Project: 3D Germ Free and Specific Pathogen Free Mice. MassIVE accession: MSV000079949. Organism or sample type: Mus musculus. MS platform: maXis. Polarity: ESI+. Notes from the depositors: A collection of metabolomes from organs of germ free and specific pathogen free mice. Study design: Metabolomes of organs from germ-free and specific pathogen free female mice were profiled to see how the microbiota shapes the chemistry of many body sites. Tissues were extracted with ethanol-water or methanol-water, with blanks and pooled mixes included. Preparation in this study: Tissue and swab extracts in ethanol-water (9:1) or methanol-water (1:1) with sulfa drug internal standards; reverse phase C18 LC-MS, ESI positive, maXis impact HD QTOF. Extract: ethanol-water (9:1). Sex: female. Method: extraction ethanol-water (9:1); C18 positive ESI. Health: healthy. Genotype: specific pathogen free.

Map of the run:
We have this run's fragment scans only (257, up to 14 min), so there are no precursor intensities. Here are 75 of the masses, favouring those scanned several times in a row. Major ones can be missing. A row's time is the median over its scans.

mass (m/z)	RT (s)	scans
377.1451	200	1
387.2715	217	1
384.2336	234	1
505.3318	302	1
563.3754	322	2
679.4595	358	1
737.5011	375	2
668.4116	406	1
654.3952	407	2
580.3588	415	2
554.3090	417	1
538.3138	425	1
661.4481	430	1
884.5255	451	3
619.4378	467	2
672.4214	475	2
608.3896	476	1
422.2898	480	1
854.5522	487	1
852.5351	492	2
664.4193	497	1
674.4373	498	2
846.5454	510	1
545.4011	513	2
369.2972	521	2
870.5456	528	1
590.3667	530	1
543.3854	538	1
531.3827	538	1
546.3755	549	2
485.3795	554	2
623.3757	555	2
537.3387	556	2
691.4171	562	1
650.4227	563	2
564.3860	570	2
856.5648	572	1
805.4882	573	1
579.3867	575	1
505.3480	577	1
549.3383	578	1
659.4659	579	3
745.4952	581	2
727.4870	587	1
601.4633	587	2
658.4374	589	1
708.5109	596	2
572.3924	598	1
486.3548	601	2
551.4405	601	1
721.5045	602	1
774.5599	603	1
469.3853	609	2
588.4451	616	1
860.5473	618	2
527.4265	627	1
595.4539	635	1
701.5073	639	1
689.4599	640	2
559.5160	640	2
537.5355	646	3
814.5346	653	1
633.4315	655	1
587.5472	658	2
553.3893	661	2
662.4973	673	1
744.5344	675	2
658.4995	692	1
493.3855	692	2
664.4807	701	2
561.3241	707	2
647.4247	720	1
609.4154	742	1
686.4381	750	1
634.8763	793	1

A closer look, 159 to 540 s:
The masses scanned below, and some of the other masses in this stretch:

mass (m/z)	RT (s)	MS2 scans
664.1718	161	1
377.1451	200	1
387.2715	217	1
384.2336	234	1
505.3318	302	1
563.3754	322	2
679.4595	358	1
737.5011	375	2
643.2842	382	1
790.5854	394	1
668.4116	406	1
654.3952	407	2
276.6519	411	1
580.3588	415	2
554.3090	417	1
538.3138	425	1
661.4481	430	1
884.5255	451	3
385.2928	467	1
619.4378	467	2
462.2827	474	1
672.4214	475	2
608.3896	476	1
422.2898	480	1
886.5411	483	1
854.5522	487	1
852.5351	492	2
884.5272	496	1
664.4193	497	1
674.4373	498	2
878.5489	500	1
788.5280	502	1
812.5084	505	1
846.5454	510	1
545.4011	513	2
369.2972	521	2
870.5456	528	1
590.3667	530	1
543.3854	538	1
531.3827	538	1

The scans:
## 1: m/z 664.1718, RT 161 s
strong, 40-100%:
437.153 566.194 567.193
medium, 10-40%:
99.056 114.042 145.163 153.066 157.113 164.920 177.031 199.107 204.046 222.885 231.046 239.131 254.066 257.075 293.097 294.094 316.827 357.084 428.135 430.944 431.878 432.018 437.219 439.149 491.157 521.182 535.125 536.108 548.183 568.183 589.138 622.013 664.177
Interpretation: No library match. Formula: undetermined. Neutral losses: C2H5NO2 to 589.138, H3PO4 to 566.194. Low-mass fragments fit 99.056 C4H7N2O+.

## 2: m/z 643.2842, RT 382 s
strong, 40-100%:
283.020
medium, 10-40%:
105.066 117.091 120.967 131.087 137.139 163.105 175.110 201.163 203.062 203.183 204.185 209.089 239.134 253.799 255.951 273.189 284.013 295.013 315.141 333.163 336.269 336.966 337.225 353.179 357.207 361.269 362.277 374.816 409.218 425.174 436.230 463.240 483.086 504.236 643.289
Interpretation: Tentatively the lipid LPI 20:4 (C29H49O12P, [M+Na]+). This scan alone may not settle the call.
Fragment ions:
  643.289 precursor
  504.236 C27H36O9+•
  463.240 C20H41NaO8P+
  425.174 C21H30O7P+
  409.218 C20H34NaO7+
  357.207 C22H29O4+
  353.179 C15H29O9+
  315.141 C13H24NaO7+
  283.020 C6H13NaO9P+
  201.163 C15H21+
  175.110 C10H16NaO+
  117.091 C6H13O2+

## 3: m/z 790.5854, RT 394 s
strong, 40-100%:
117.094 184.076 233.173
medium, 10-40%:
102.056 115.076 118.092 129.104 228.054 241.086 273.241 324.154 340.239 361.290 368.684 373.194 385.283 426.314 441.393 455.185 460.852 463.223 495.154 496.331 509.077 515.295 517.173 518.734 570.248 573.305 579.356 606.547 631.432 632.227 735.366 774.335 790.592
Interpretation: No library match. Formula: undetermined. Low-mass fragments fit 115.076 C6H11O2+, 102.056 C4H8NO2+.

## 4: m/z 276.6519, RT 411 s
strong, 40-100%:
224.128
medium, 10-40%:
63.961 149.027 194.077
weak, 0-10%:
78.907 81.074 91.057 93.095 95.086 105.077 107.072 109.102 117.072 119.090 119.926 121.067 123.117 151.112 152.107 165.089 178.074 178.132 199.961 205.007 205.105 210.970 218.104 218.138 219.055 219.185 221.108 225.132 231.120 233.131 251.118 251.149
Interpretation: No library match. Formula: undetermined.

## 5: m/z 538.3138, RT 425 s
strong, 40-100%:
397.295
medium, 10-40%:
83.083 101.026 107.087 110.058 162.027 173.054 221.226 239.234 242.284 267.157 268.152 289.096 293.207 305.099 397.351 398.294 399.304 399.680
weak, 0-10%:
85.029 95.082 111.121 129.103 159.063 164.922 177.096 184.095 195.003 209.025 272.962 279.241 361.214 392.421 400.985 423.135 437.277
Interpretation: Likely the lipid PE 20:1;O (C25H48NO9P, [M+H]+).
Fragment ions:
  399.304 C23H44O3P+
  397.295 C23H41O5+
  361.214 C18H34O5P+
  305.099 C9H22O9P+
  242.284 C16H36N+
  221.226 C16H29+
  85.029 C4H5O2+

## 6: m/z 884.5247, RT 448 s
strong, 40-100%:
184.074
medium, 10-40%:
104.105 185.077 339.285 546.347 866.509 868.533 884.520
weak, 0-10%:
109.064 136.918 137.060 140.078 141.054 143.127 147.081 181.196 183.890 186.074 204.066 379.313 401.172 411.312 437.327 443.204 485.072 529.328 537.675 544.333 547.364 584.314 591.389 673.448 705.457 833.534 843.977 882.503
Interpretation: Tentative composition C44H80NNaO13P+. Another ion of the same compound would help confirm this.

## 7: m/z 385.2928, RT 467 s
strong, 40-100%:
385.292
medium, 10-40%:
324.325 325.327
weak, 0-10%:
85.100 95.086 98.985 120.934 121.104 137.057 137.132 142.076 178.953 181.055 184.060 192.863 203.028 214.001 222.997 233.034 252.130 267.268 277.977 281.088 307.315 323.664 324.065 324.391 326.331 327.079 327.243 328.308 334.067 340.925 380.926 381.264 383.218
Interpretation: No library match. Formula: undetermined. Low-mass fragments fit 137.132 C10H17+, 95.086 C7H11+.

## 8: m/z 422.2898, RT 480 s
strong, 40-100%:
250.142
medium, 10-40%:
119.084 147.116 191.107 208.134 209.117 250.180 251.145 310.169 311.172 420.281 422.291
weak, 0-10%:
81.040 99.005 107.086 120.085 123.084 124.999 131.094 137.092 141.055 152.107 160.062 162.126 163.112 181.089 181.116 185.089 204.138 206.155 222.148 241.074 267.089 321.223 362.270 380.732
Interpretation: Tentative composition C24H40NO5+.
Fragment ions:
  422.291 precursor
  362.270 C22H36NO3+
  321.223 C23H29O+
  311.172 C16H25NO5+•
  250.180 C15H24NO2+
  250.142 C14H20NO3+
  222.148 C13H20NO2+
  209.117 C12H17O3+
  208.134 C12H18NO2+
  206.155 C13H20NO+
  204.138 C13H18NO+
  191.107 C12H15O2+
  163.112 C11H15O+
  152.107 C9H14NO+
  147.116 C11H15+
  141.055 C7H9O3+
  107.086 C8H11+

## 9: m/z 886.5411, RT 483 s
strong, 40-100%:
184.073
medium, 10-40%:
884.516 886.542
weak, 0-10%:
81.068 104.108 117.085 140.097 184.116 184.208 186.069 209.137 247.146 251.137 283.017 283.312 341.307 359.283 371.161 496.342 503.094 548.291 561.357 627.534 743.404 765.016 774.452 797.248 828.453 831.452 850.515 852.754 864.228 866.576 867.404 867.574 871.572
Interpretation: Tentative composition C46H81NO13P+.
Candidates for C46H80NO13P [M+H]+, with the chance of each:
  CCCCCC(O)C=CC1OC(O)CC(O)C1CC=CCCCC(=O)OC(COC(=O)CCCCCCCCc1oc(CCC)c(C)c1C)COP(=O)([O-])OCC[N+](C)(C)C: 10%
  CCCCCC(O)C=CC1C(O)CC(O)C1CC(=O)CCCCC(=O)OCC(COP(=O)([O-])OCC[N+](C)(C)C)OC(=O)CCCCCCCCc1oc(CCC)c(C)c1C: 9%
  CCCCCC(O)C=CC1OC(O)CC(O)C1CC=CCCCC(=O)OCC(COP(=O)([O-])OCC[N+](C)(C)C)OC(=O)CCCCCCCCc1oc(CCC)c(C)c1C: 7%
  CCCCCC(O)C=CC1C(O)CC(O)C1CC(=O)CCCCC(=O)OC(COC(=O)CCCCCCCCc1oc(CCC)c(C)c1C)COP(=O)([O-])OCC[N+](C)(C)C: 5%
  not listed: 69%
Fragment ions:
  886.542 precursor
  774.452 C39H69NO12P+
  627.534 C41H71O4+
  561.357 C29H54O8P+
  371.161 C18H28O6P+
  247.146 C12H24O3P+
  209.137 C9H21O5+
  184.073 C5H15NO4P+

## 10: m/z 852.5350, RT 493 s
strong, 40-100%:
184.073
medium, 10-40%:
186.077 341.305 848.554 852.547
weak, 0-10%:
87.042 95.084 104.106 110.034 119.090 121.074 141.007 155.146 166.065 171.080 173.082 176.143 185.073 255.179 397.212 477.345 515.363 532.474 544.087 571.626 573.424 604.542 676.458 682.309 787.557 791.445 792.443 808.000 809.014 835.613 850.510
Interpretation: Likely the lipid PC 38:7;O3 (C46H78NO11P, [M+H]+).
Fragment ions:
  852.547 precursor
  676.458 C35H67NO9P+
  532.474 C34H62NO3+
  515.363 C32H52O3P+
  397.212 C21H34O5P+
  341.305 C21H41O3+
  184.073 C5H15NO4P+
  176.143 C12H18N+
  171.080 C12H11O+
  166.065 C12H8N+
  104.106 C5H14NO+

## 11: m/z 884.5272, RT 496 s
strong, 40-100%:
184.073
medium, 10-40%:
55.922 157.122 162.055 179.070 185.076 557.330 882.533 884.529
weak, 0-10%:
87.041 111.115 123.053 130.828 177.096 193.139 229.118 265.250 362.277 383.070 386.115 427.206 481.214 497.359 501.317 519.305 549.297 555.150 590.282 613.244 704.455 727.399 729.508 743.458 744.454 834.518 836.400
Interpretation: Tentative composition C44H80NNaO13P+. Another ion of the same compound would help confirm this.
Fragment ions:
  884.529 precursor
  549.297 C28H47NaO7P+
  265.250 C16H34NaO+
  179.070 C10H11O3+
  162.055 C9H8NO2+
  157.122 C9H17O2+

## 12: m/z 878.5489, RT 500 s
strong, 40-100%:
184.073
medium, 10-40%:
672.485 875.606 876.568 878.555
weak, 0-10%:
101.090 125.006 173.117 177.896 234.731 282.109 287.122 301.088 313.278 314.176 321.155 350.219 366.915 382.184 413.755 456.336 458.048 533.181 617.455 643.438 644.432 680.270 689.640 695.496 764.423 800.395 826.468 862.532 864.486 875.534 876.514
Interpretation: Tentative composition C46H82NNaO11P+. Another ion of the same compound would help confirm this.
Fragment ions:
  878.555 precursor
  350.219 C16H32NO7+
  321.155 C14H25O8+
  314.176 C19H24NO3+
  301.088 C11H18NaO8+
  173.117 C9H17O3+

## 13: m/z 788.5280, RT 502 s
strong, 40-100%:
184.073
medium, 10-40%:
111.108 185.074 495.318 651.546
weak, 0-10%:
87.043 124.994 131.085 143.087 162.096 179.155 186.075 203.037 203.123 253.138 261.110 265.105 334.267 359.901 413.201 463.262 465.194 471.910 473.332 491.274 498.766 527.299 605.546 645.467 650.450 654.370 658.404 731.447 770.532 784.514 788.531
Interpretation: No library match. Formula: undetermined. Low-mass fragments fit 131.085 C10H11+, 87.043 C4H7O2+.

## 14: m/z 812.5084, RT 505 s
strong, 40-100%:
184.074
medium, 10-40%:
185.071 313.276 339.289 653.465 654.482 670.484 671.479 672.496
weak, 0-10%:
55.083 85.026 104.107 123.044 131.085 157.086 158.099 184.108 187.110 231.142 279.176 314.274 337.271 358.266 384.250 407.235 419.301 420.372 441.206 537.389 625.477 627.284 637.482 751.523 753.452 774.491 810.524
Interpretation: Tentative composition C41H76NNaO11P+. Another ion of the same compound would help confirm this.
Fragment ions:
  671.479 C39H69NaO5P+
  419.301 C22H43O7+
  339.289 C21H39O3+
  337.271 C19H38NaO3+
  313.276 C22H35N+•
  279.176 C20H23O+
  187.110 C11H16NaO+
  157.086 C8H13O3+
  131.085 C10H11+
  123.044 C7H7O2+
  104.107 C5H14NO+
  85.026 C2H6NaO2+

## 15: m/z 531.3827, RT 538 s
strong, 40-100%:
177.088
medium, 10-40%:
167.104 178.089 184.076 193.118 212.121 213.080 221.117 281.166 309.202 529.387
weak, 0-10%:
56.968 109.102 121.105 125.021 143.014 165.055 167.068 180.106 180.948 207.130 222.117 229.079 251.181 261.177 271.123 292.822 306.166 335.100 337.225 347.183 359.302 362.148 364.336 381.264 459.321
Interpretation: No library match. Formula: undetermined. Low-mass fragments fit 109.102 C8H13+.

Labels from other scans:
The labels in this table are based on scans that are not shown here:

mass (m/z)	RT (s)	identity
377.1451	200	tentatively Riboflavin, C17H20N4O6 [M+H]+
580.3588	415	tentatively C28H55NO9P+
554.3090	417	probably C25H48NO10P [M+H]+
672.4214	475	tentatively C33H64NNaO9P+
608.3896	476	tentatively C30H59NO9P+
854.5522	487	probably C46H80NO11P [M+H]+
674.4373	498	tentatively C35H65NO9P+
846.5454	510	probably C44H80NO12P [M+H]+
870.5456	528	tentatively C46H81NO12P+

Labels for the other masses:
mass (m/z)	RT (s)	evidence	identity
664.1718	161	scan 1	not assigned
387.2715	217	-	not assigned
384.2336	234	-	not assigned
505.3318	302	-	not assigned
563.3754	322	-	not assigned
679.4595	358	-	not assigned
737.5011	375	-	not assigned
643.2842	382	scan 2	tentatively LPI 20:4, C29H49O12P [M+Na]+
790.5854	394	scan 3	not assigned
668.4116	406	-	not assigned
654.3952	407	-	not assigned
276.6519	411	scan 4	not assigned
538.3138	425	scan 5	likely PE 20:1;O, C25H48NO9P [M+H]+
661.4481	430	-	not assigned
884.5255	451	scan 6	tentatively C44H80NNaO13P+
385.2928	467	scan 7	not assigned
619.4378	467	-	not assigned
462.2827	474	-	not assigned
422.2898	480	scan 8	tentatively C24H40NO5+
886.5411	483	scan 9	tentatively C46H81NO13P+
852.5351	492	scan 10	likely PC 38:7;O3, C46H78NO11P [M+H]+
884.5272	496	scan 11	tentatively C44H80NNaO13P+
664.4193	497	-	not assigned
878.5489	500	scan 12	tentatively C46H82NNaO11P+
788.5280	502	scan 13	not assigned
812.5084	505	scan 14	tentatively C41H76NNaO11P+
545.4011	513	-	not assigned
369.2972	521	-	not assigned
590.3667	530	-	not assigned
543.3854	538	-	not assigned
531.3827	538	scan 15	not assigned